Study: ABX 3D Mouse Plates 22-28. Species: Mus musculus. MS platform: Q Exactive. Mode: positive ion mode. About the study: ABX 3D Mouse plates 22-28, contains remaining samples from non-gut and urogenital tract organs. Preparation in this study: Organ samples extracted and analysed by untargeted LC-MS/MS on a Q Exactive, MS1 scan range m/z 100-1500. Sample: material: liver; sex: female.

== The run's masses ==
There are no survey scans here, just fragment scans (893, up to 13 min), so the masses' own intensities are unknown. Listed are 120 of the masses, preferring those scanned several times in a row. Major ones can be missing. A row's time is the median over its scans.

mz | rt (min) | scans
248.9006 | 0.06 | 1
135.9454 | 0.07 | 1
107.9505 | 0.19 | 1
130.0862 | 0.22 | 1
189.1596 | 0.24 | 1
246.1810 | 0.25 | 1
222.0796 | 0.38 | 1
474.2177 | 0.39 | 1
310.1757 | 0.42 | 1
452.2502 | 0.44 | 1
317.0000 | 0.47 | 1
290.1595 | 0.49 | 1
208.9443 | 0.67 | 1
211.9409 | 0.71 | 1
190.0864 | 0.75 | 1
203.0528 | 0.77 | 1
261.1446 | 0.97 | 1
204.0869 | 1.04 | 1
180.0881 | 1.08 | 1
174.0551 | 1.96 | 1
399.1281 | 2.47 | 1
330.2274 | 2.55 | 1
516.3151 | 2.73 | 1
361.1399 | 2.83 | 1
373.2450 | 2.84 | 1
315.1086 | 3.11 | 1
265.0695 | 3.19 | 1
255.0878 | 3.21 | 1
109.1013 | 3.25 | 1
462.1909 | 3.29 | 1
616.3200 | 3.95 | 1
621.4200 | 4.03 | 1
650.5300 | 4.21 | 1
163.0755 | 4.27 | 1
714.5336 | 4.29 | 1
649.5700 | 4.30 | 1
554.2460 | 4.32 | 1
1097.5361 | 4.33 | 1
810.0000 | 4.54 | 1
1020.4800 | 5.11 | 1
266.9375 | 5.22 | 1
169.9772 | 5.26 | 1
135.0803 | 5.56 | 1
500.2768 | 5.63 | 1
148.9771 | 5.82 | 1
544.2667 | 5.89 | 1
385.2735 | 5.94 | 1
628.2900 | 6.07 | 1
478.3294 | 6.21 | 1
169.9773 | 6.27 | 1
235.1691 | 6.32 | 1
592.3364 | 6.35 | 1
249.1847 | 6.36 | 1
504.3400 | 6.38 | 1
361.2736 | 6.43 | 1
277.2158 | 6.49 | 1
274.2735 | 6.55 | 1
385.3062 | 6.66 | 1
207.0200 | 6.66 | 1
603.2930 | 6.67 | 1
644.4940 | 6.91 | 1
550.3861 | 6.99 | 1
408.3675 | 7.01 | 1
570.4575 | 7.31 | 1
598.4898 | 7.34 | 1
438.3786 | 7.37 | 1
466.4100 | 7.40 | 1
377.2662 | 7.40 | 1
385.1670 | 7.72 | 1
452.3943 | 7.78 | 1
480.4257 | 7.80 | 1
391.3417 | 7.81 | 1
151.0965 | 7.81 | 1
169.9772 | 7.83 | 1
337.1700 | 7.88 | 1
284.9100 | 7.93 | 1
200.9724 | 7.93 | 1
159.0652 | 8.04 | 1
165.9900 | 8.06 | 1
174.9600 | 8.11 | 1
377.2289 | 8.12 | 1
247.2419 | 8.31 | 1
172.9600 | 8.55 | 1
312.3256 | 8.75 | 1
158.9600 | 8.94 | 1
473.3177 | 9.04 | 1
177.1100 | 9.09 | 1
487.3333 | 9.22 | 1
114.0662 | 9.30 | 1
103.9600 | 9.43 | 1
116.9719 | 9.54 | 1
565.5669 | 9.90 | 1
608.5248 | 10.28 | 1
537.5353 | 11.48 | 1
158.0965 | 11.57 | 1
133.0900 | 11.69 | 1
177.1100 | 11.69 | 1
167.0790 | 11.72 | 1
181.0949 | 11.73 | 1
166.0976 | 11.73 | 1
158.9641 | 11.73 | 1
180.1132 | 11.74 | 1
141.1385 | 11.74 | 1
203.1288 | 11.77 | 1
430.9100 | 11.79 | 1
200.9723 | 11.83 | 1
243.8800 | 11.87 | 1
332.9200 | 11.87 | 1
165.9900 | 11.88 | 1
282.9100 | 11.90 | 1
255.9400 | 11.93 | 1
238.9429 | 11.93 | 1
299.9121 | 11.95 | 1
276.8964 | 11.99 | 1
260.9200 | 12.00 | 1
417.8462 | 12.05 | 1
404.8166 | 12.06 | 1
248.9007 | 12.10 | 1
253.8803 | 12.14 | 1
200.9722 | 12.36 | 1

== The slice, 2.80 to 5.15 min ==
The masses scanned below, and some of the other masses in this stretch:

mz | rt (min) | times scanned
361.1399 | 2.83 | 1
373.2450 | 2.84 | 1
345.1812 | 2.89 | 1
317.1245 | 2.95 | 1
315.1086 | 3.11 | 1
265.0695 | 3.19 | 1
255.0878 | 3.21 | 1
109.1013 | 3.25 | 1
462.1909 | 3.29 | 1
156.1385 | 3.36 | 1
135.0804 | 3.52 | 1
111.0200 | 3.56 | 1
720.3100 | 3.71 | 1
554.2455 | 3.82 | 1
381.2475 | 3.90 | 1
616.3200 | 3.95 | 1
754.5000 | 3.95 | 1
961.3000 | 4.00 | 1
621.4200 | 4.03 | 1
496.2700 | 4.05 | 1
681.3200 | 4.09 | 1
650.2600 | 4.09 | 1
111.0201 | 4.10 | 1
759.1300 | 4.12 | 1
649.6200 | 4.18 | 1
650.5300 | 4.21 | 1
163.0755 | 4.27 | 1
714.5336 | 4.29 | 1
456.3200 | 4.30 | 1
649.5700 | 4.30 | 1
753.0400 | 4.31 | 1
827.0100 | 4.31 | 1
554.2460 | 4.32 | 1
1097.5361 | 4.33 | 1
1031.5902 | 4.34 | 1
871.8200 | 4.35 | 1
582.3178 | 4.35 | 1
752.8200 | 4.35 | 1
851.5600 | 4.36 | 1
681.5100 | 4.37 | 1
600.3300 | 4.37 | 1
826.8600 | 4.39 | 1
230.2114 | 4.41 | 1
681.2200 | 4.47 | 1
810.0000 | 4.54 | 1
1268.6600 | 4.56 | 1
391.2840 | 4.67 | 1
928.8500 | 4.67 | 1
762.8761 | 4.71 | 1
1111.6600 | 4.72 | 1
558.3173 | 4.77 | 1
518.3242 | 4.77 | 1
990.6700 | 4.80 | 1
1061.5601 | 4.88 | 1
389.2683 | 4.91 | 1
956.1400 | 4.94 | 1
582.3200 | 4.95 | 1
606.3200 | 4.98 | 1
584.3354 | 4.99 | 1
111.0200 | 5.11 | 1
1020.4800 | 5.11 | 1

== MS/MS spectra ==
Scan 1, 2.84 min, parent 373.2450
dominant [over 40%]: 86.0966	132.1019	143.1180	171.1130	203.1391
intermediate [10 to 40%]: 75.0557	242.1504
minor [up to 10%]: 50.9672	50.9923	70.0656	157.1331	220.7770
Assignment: Ion C17H33N4O5+, likely [M+H]+ of C17H32N4O5; structure open.
Assigned peaks:
- m/z 242.1504 C11H20N3O3+ (C6H13NO2 lost)
- m/z 203.1391 C9H19N2O3+ (C8H14N2O2 lost)
- m/z 171.1130 C8H15N2O2+
- m/z 157.1331 C8H17N2O+
- m/z 143.1180 C7H15N2O+
- m/z 132.1019 C6H14NO2+
- m/z 86.0966 C5H12N+
- m/z 75.0557 C2H7N2O+
- m/z 70.0656 C4H8N+

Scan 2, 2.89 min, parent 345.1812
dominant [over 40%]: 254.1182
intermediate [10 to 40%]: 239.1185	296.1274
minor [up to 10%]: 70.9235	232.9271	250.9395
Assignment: Losses from the precursor: C3H9NO2 to 254.1182. Tentative formulas, best first: C19H25N2O4+ 0.34. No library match.

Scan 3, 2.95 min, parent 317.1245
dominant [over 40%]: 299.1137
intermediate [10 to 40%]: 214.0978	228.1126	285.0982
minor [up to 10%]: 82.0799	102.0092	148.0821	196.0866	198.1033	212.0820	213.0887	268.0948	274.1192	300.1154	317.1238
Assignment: Ion C15H17N4O4+, likely [M+H]+ of C15H16N4O4; structure open. Class: Pteridines and derivatives.
Assigned peaks:
- m/z 317.1238 precursor
- m/z 299.1137 C15H15N4O3+ (H2O lost)
- m/z 285.0982 C14H13N4O3+ (CH4O lost)
- m/z 274.1192 C14H16N3O3+ (HNCO lost)
- m/z 228.1126 C13H14N3O+ (C2H3NO3 lost)
- m/z 214.0978 C12H12N3O+ (C3H5NO3 lost)
- m/z 198.1033 C12H12N3+ (C3H5NO4 lost)

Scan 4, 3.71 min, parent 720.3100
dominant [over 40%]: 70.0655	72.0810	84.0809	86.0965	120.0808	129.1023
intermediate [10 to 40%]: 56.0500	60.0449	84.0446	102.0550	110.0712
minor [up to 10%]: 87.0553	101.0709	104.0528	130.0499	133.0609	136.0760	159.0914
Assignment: Low-mass fragments fit 159.0914 C10H11N2+, 136.0760 C8H10NO+, 130.0499 C5H8NO3+, 129.1023 C6H13N2O+, 120.0808 C8H10N+, 110.0712 C5H8N3+, 102.0550 C4H8NO2+, 101.0709 C4H9N2O+, 87.0553 C3H7N2O+, 86.0965 C5H12N+, 84.0809 C5H10N+, 84.0446 C4H6NO+, 72.0810 C4H10N+, 70.0655 C4H8N+, 60.0449 C2H6NO+, 56.0500 C3H6N+. Commonly read as 120.0808 (phenylalanine immonium), 86.0965 (leucine or isoleucine immonium), 84.0809 (lysine or pipecolate immonium), though other structures fit. Tentative formulas, best first: C39H50N3O6S2+ 0.13. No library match.

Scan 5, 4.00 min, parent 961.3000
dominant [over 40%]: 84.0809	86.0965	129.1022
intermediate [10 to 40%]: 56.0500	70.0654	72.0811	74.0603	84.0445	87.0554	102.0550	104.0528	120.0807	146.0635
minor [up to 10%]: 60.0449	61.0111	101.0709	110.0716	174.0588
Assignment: Low-mass fragments fit 129.1022 C6H13N2O+, 120.0807 C8H10N+, 102.0550 C4H8NO2+, 101.0709 C4H9N2O+, 87.0554 C3H7N2O+, 86.0965 C5H12N+, 84.0809 C5H10N+, 84.0445 C4H6NO+, 74.0603 C3H8NO+, 72.0811 C4H10N+, 70.0654 C4H8N+, 60.0449 C2H6NO+, 56.0500 C3H6N+. Commonly read as 120.0807 (phenylalanine immonium), 86.0965 (leucine or isoleucine immonium), 84.0809 (lysine or pipecolate immonium), though other structures fit. No formula scored well. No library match.

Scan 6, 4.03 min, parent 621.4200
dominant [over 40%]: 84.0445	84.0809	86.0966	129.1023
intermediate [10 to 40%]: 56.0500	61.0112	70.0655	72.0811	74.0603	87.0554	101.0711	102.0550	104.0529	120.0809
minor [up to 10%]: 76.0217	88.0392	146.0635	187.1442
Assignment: Low-mass fragments fit 129.1023 C6H13N2O+, 120.0809 C8H10N+, 102.0550 C4H8NO2+, 101.0711 C4H9N2O+, 88.0392 C3H6NO2+, 87.0554 C3H7N2O+, 86.0966 C5H12N+, 84.0809 C5H10N+, 84.0445 C4H6NO+, 74.0603 C3H8NO+, 72.0811 C4H10N+, 70.0655 C4H8N+, 56.0500 C3H6N+. Commonly read as 120.0809 (phenylalanine immonium), 86.0966 (leucine or isoleucine immonium), 84.0809 (lysine or pipecolate immonium), though other structures fit. No formula scored well. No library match.

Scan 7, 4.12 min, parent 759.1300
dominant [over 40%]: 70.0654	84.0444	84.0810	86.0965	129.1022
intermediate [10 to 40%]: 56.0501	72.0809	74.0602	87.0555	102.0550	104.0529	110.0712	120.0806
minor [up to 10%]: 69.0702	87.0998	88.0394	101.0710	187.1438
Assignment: Low-mass fragments fit 129.1022 C6H13N2O+, 120.0806 C8H10N+, 110.0712 C5H8N3+, 102.0550 C4H8NO2+, 101.0710 C4H9N2O+, 87.0555 C3H7N2O+, 86.0965 C5H12N+, 84.0810 C5H10N+, 84.0444 C4H6NO+, 74.0602 C3H8NO+, 72.0809 C4H10N+, 70.0654 C4H8N+, 69.0702 C5H9+, 56.0501 C3H6N+. Commonly read as 120.0806 (phenylalanine immonium), 86.0965 (leucine or isoleucine immonium), 84.0810 (lysine or pipecolate immonium), though other structures fit. No formula scored well. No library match.

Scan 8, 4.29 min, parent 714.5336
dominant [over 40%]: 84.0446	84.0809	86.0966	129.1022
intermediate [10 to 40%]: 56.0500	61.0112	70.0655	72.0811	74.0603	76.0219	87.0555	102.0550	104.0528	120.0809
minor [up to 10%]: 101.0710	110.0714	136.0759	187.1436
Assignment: Low-mass fragments fit 136.0759 C8H10NO+, 129.1022 C6H13N2O+, 120.0809 C8H10N+, 110.0714 C5H8N3+, 102.0550 C4H8NO2+, 101.0710 C4H9N2O+, 87.0555 C3H7N2O+, 86.0966 C5H12N+, 84.0809 C5H10N+, 84.0446 C4H6NO+, 74.0603 C3H8NO+, 72.0811 C4H10N+, 70.0655 C4H8N+, 56.0500 C3H6N+. Commonly read as 120.0809 (phenylalanine immonium), 86.0966 (leucine or isoleucine immonium), 84.0809 (lysine or pipecolate immonium), though other structures fit. No formula scored well. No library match.

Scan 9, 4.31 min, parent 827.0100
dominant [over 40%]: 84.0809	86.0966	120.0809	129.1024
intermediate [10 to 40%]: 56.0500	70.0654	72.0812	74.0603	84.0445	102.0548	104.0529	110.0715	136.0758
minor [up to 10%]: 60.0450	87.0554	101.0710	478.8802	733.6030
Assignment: Low-mass fragments fit 136.0758 C8H10NO+, 129.1024 C6H13N2O+, 120.0809 C8H10N+, 110.0715 C5H8N3+, 102.0548 C4H8NO2+, 101.0710 C4H9N2O+, 87.0554 C3H7N2O+, 86.0966 C5H12N+, 84.0809 C5H10N+, 84.0445 C4H6NO+, 74.0603 C3H8NO+, 72.0812 C4H10N+, 70.0654 C4H8N+, 60.0450 C2H6NO+, 56.0500 C3H6N+. Commonly read as 136.0758 (tyrosine immonium), 120.0809 (phenylalanine immonium), 86.0966 (leucine or isoleucine immonium), though other structures fit. No formula scored well. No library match.

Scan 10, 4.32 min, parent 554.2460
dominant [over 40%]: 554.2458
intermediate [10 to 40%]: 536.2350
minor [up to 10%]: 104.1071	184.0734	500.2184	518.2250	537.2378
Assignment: C27H34FN7O3P+ fits the precursor's mass; [M+H]+ of C27H33FN7O3P. Structure not assigned.

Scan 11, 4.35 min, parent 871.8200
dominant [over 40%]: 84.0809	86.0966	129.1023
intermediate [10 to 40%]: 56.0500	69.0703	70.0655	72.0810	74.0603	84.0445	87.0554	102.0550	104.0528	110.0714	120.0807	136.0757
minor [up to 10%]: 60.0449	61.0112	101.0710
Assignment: Low-mass fragments fit 136.0757 C8H10NO+, 129.1023 C6H13N2O+, 120.0807 C8H10N+, 110.0714 C5H8N3+, 102.0550 C4H8NO2+, 101.0710 C4H9N2O+, 87.0554 C3H7N2O+, 86.0966 C5H12N+, 84.0809 C5H10N+, 84.0445 C4H6NO+, 74.0603 C3H8NO+, 72.0810 C4H10N+, 70.0655 C4H8N+, 69.0703 C5H9+, 60.0449 C2H6NO+, 56.0500 C3H6N+. Commonly read as 136.0757 (tyrosine immonium), 120.0807 (phenylalanine immonium), 86.0966 (leucine or isoleucine immonium), though other structures fit. No formula scored well. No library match.

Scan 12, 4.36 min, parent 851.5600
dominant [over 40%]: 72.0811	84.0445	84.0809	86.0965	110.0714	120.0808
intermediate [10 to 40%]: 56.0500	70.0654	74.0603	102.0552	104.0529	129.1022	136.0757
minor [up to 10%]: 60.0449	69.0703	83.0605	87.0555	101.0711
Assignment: Low-mass fragments fit 136.0757 C8H10NO+, 129.1022 C6H13N2O+, 120.0808 C8H10N+, 110.0714 C5H8N3+, 102.0552 C4H8NO2+, 101.0711 C4H9N2O+, 87.0555 C3H7N2O+, 86.0965 C5H12N+, 84.0809 C5H10N+, 84.0445 C4H6NO+, 74.0603 C3H8NO+, 72.0811 C4H10N+, 70.0654 C4H8N+, 60.0449 C2H6NO+, 56.0500 C3H6N+. Commonly read as 136.0757 (tyrosine immonium), 120.0808 (phenylalanine immonium), 110.0714 (histidine immonium), though other structures fit. No formula scored well. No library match.

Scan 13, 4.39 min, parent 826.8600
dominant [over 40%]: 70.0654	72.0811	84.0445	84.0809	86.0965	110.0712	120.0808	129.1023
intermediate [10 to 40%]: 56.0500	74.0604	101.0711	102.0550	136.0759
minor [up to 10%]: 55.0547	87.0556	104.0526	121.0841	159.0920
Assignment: Low-mass fragments fit 159.0920 C10H11N2+, 136.0759 C8H10NO+, 129.1023 C6H13N2O+, 120.0808 C8H10N+, 110.0712 C5H8N3+, 102.0550 C4H8NO2+, 101.0711 C4H9N2O+, 87.0556 C3H7N2O+, 86.0965 C5H12N+, 84.0809 C5H10N+, 84.0445 C4H6NO+, 74.0604 C3H8NO+, 72.0811 C4H10N+, 70.0654 C4H8N+, 56.0500 C3H6N+, 55.0547 C4H7+. Commonly read as 136.0759 (tyrosine immonium), 120.0808 (phenylalanine immonium), 110.0712 (histidine immonium), though other structures fit. No formula scored well. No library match.

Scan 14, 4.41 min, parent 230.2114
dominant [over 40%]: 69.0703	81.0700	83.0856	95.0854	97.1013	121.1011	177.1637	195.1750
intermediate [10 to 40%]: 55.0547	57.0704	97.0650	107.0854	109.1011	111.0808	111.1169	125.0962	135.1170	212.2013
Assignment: Composition C13H28NO2+; not identified further.
Assigned peaks:
- m/z 212.2013 C13H26NO+ (H2O lost)
- m/z 195.1750 C13H23O+ (H2O + NH3 lost)
- m/z 177.1637 C13H21+ (2 H2O + NH3 lost)
- m/z 135.1170 C10H15+
- m/z 125.0962 C8H13O+
- m/z 121.1011 C9H13+
- m/z 111.1169 C8H15+ (C5H13NO2 lost)
- m/z 111.0808 C7H11O+
- m/z 109.1011 C8H13+
- m/z 107.0854 C8H11+
- m/z 97.1013 C7H13+ (C6H15NO2 lost)
- m/z 97.0650 C6H9O+
- m/z 95.0854 C7H11+
- m/z 83.0856 C6H11+ (C7H17NO2 lost)
- m/z 81.0700 C6H9+
- m/z 69.0703 C5H9+ (C8H19NO2 lost)
- m/z 57.0704 C4H9+ (C9H19NO2 lost)
- m/z 55.0547 C4H7+ (C9H21NO2 lost)

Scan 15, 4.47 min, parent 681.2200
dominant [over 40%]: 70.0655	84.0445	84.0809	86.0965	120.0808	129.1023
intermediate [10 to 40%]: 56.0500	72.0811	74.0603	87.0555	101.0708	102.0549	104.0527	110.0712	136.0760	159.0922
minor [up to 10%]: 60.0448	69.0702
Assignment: Formula C26H41N4O13PS ([M+H]+), rings plus double bonds: 9. No structure assigned.
Assigned peaks:
- m/z 159.0922 C10H11N2+
- m/z 136.0760 C8H10NO+
- m/z 129.1023 C6H13N2O+
- m/z 120.0808 C8H10N+
- m/z 110.0712 C5H8N3+
- m/z 104.0527 C4H10NS+
- m/z 102.0549 C4H8NO2+
- m/z 101.0708 C4H9N2O+
- m/z 87.0555 C3H7N2O+
- m/z 86.0965 C5H12N+
- m/z 84.0809 C5H10N+
- m/z 84.0445 C4H6NO+
- m/z 74.0603 C3H8NO+
- m/z 72.0811 C4H10N+
- m/z 70.0655 C4H8N+
- m/z 69.0702 C5H9+
- m/z 60.0448 C2H6NO+
- m/z 56.0500 C3H6N+

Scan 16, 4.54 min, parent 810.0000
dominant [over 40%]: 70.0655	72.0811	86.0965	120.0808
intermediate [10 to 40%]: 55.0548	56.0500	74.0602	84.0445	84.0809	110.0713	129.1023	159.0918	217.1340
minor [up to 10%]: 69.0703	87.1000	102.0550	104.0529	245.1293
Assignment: Low-mass fragments fit 159.0918 C10H11N2+, 129.1023 C6H13N2O+, 120.0808 C8H10N+, 110.0713 C5H8N3+, 102.0550 C4H8NO2+, 86.0965 C5H12N+, 84.0809 C5H10N+, 84.0445 C4H6NO+, 74.0602 C3H8NO+, 72.0811 C4H10N+, 70.0655 C4H8N+, 69.0703 C5H9+, 56.0500 C3H6N+, 55.0548 C4H7+. Commonly read as 120.0808 (phenylalanine immonium), 110.0713 (histidine immonium), 86.0965 (leucine or isoleucine immonium), though other structures fit. No formula scored well. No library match.

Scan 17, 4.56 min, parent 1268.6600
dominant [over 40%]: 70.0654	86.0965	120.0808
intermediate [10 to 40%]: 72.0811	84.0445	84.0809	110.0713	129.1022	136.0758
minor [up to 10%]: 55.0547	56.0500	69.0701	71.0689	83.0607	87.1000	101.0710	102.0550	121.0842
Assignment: Low-mass fragments fit 136.0758 C8H10NO+, 129.1022 C6H13N2O+, 120.0808 C8H10N+, 110.0713 C5H8N3+, 102.0550 C4H8NO2+, 101.0710 C4H9N2O+, 86.0965 C5H12N+, 84.0809 C5H10N+, 84.0445 C4H6NO+, 72.0811 C4H10N+, 70.0654 C4H8N+, 69.0701 C5H9+, 56.0500 C3H6N+, 55.0547 C4H7+. Commonly read as 120.0808 (phenylalanine immonium), 110.0713 (histidine immonium), 86.0965 (leucine or isoleucine immonium), though other structures fit. No formula scored well. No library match.

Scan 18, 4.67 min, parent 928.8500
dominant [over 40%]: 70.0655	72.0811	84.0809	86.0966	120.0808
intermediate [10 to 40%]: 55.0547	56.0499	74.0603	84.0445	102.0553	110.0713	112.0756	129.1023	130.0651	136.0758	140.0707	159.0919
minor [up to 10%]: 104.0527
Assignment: Low-mass fragments fit 159.0919 C10H11N2+, 140.0707 C7H10NO2+, 136.0758 C8H10NO+, 130.0651 C9H8N+, 129.1023 C6H13N2O+, 120.0808 C8H10N+, 112.0756 C6H10NO+, 110.0713 C5H8N3+, 102.0553 C4H8NO2+, 86.0966 C5H12N+, 84.0809 C5H10N+, 84.0445 C4H6NO+, 74.0603 C3H8NO+, 72.0811 C4H10N+, 70.0655 C4H8N+, 56.0499 C3H6N+, 55.0547 C4H7+. Commonly read as 159.0919 (tryptophan immonium), 136.0758 (tyrosine immonium), 120.0808 (phenylalanine immonium), though other structures fit. No formula scored well. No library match.

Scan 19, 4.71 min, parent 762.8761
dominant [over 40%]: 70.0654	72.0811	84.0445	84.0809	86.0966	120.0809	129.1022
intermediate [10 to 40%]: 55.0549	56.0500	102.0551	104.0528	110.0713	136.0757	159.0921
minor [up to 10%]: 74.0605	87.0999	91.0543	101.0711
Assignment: Low-mass fragments fit 159.0921 C10H11N2+, 136.0757 C8H10NO+, 129.1022 C6H13N2O+, 120.0809 C8H10N+, 110.0713 C5H8N3+, 102.0551 C4H8NO2+, 101.0711 C4H9N2O+, 91.0543 C7H7+, 86.0966 C5H12N+, 84.0809 C5H10N+, 84.0445 C4H6NO+, 74.0605 C3H8NO+, 72.0811 C4H10N+, 70.0654 C4H8N+, 56.0500 C3H6N+, 55.0549 C4H7+. Commonly read as 136.0757 (tyrosine immonium), 120.0809 (phenylalanine immonium), 110.0713 (histidine immonium), though other structures fit. No formula scored well. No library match.

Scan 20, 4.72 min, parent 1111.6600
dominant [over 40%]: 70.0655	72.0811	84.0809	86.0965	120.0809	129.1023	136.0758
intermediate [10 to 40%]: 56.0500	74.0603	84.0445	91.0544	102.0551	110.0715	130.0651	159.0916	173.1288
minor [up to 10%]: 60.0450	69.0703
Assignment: Low-mass fragments fit 173.1288 C8H17N2O2+, 159.0916 C10H11N2+, 136.0758 C8H10NO+, 130.0651 C9H8N+, 129.1023 C6H13N2O+, 120.0809 C8H10N+, 110.0715 C5H8N3+, 102.0551 C4H8NO2+, 91.0544 C7H7+, 86.0965 C5H12N+, 84.0809 C5H10N+, 84.0445 C4H6NO+, 74.0603 C3H8NO+, 72.0811 C4H10N+, 70.0655 C4H8N+, 69.0703 C5H9+, 60.0450 C2H6NO+, 56.0500 C3H6N+. Commonly read as 159.0916 (tryptophan immonium), 136.0758 (tyrosine immonium), 130.0651 (indole methylene), though other structures fit. No formula scored well. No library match.

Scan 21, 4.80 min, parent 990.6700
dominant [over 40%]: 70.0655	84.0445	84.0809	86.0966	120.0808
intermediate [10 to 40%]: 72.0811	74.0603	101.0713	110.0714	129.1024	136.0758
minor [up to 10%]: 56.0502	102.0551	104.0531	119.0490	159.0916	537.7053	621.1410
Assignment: Low-mass fragments fit 159.0916 C10H11N2+, 136.0758 C8H10NO+, 129.1024 C6H13N2O+, 120.0808 C8H10N+, 110.0714 C5H8N3+, 102.0551 C4H8NO2+, 101.0713 C4H9N2O+, 86.0966 C5H12N+, 84.0809 C5H10N+, 84.0445 C4H6NO+, 74.0603 C3H8NO+, 72.0811 C4H10N+, 70.0655 C4H8N+, 56.0502 C3H6N+. Commonly read as 136.0758 (tyrosine immonium), 120.0808 (phenylalanine immonium), 110.0714 (histidine immonium), though other structures fit. No formula scored well. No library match.

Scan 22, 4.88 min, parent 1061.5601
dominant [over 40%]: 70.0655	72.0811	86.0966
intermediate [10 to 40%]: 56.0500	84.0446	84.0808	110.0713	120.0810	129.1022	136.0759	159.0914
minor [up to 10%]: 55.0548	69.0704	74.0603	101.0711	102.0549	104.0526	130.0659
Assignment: Low-mass fragments fit 159.0914 C10H11N2+, 136.0759 C8H10NO+, 129.1022 C6H13N2O+, 120.0810 C8H10N+, 110.0713 C5H8N3+, 101.0711 C4H9N2O+, 86.0966 C5H12N+, 84.0808 C5H10N+, 84.0446 C4H6NO+, 72.0811 C4H10N+, 70.0655 C4H8N+, 56.0500 C3H6N+, 55.0548 C4H7+. Commonly read as 159.0914 (tryptophan immonium), 136.0759 (tyrosine immonium), 120.0810 (phenylalanine immonium), though other structures fit. No formula scored well. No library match.

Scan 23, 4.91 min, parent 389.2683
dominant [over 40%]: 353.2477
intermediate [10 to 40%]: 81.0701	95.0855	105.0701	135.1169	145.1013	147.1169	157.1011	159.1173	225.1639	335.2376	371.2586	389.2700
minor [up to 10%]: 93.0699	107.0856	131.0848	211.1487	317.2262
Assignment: Composition C24H37O4+; not identified further.
Assigned peaks:
- m/z 389.2700 precursor
- m/z 371.2586 C24H35O3+ (H2O lost)
- m/z 353.2477 C24H33O2+ (2 H2O lost)
- m/z 335.2376 C24H31O+ (3 H2O lost)
- m/z 317.2262 C24H29+
- m/z 225.1639 C17H21+ (C7H16O4 lost)
- m/z 211.1487 C16H19+ (C8H18O4 lost)
- m/z 159.1173 C12H15+
- m/z 157.1011 C12H13+
- m/z 147.1169 C11H15+
- m/z 145.1013 C11H13+
- m/z 135.1169 C10H15+
- m/z 131.0848 C10H11+
- m/z 107.0856 C8H11+
- m/z 105.0701 C8H9+
- m/z 95.0855 C7H11+
- m/z 93.0699 C7H9+
- m/z 81.0701 C6H9+

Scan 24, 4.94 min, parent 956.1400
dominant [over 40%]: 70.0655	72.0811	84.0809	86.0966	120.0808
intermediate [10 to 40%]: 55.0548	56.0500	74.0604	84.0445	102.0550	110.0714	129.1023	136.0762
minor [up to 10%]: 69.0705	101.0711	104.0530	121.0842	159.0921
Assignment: Low-mass fragments fit 159.0921 C10H11N2+, 136.0762 C8H10NO+, 129.1023 C6H13N2O+, 120.0808 C8H10N+, 110.0714 C5H8N3+, 102.0550 C4H8NO2+, 101.0711 C4H9N2O+, 86.0966 C5H12N+, 84.0809 C5H10N+, 84.0445 C4H6NO+, 74.0604 C3H8NO+, 72.0811 C4H10N+, 70.0655 C4H8N+, 56.0500 C3H6N+, 55.0548 C4H7+. Commonly read as 136.0762 (tyrosine immonium), 120.0808 (phenylalanine immonium), 110.0714 (histidine immonium), though other structures fit. No formula scored well. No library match.

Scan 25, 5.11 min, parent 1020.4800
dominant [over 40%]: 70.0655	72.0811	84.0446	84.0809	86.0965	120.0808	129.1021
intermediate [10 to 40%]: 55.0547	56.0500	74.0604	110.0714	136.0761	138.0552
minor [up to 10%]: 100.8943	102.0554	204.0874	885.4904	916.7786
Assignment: Low-mass fragments fit 138.0552 C7H8NO2+, 136.0761 C8H10NO+, 120.0808 C8H10N+, 110.0714 C5H8N3+, 102.0554 C4H8NO2+, 86.0965 C5H12N+, 84.0809 C5H10N+, 84.0446 C4H6NO+, 74.0604 C3H8NO+, 72.0811 C4H10N+, 70.0655 C4H8N+, 56.0500 C3H6N+, 55.0547 C4H7+. Commonly read as 136.0761 (tyrosine immonium), 120.0808 (phenylalanine immonium), 86.0965 (leucine or isoleucine immonium), though other structures fit. No formula scored well. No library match.

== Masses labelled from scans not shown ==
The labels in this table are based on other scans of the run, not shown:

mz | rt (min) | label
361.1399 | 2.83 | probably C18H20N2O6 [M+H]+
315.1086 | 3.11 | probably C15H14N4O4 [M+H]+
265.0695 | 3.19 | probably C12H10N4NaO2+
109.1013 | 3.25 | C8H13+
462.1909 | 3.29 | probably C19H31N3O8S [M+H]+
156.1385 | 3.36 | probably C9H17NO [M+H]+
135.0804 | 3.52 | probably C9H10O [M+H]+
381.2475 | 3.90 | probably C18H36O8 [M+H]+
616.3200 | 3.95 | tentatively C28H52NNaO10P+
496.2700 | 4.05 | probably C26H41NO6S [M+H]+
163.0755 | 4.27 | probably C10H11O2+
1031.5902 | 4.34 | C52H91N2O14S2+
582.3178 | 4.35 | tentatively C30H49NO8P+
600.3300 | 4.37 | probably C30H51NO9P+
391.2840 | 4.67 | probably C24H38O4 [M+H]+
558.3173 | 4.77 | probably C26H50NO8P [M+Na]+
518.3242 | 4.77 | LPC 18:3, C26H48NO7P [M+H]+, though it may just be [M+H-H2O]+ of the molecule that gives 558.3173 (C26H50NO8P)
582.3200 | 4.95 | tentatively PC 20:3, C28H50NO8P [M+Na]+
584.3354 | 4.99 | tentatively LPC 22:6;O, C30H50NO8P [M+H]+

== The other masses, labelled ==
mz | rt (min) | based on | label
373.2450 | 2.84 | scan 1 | probably C17H32N4O5 [M+H]+
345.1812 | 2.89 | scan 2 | unassigned
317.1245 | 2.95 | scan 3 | probably C15H16N4O4 [M+H]+
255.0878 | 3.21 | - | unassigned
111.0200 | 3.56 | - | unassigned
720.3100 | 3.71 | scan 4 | unassigned
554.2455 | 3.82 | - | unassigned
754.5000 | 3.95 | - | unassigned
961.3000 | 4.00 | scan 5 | unassigned
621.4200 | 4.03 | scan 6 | unassigned
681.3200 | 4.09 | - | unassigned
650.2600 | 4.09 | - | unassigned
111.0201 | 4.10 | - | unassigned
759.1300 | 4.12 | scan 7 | unassigned
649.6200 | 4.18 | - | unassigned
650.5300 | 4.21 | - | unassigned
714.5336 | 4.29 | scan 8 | unassigned
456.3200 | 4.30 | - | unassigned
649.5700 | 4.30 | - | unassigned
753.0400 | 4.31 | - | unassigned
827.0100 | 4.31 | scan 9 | unassigned
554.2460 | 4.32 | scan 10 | probably C27H33FN7O3P [M+H]+
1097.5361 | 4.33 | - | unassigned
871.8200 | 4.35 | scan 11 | unassigned
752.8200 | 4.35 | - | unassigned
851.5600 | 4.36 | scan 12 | unassigned
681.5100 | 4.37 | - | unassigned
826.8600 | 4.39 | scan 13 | unassigned
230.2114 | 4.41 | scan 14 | C13H28NO2+
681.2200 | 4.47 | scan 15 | probably C26H41N4O13PS [M+H]+
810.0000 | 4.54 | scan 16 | unassigned
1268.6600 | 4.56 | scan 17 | unassigned
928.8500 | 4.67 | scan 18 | unassigned
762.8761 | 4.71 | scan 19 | unassigned
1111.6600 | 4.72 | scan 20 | unassigned
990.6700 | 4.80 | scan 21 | unassigned
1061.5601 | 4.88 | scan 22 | unassigned
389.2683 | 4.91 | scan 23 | C24H37O4+
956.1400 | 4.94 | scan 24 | unassigned
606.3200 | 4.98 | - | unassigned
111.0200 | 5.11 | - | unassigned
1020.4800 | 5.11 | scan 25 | unassigned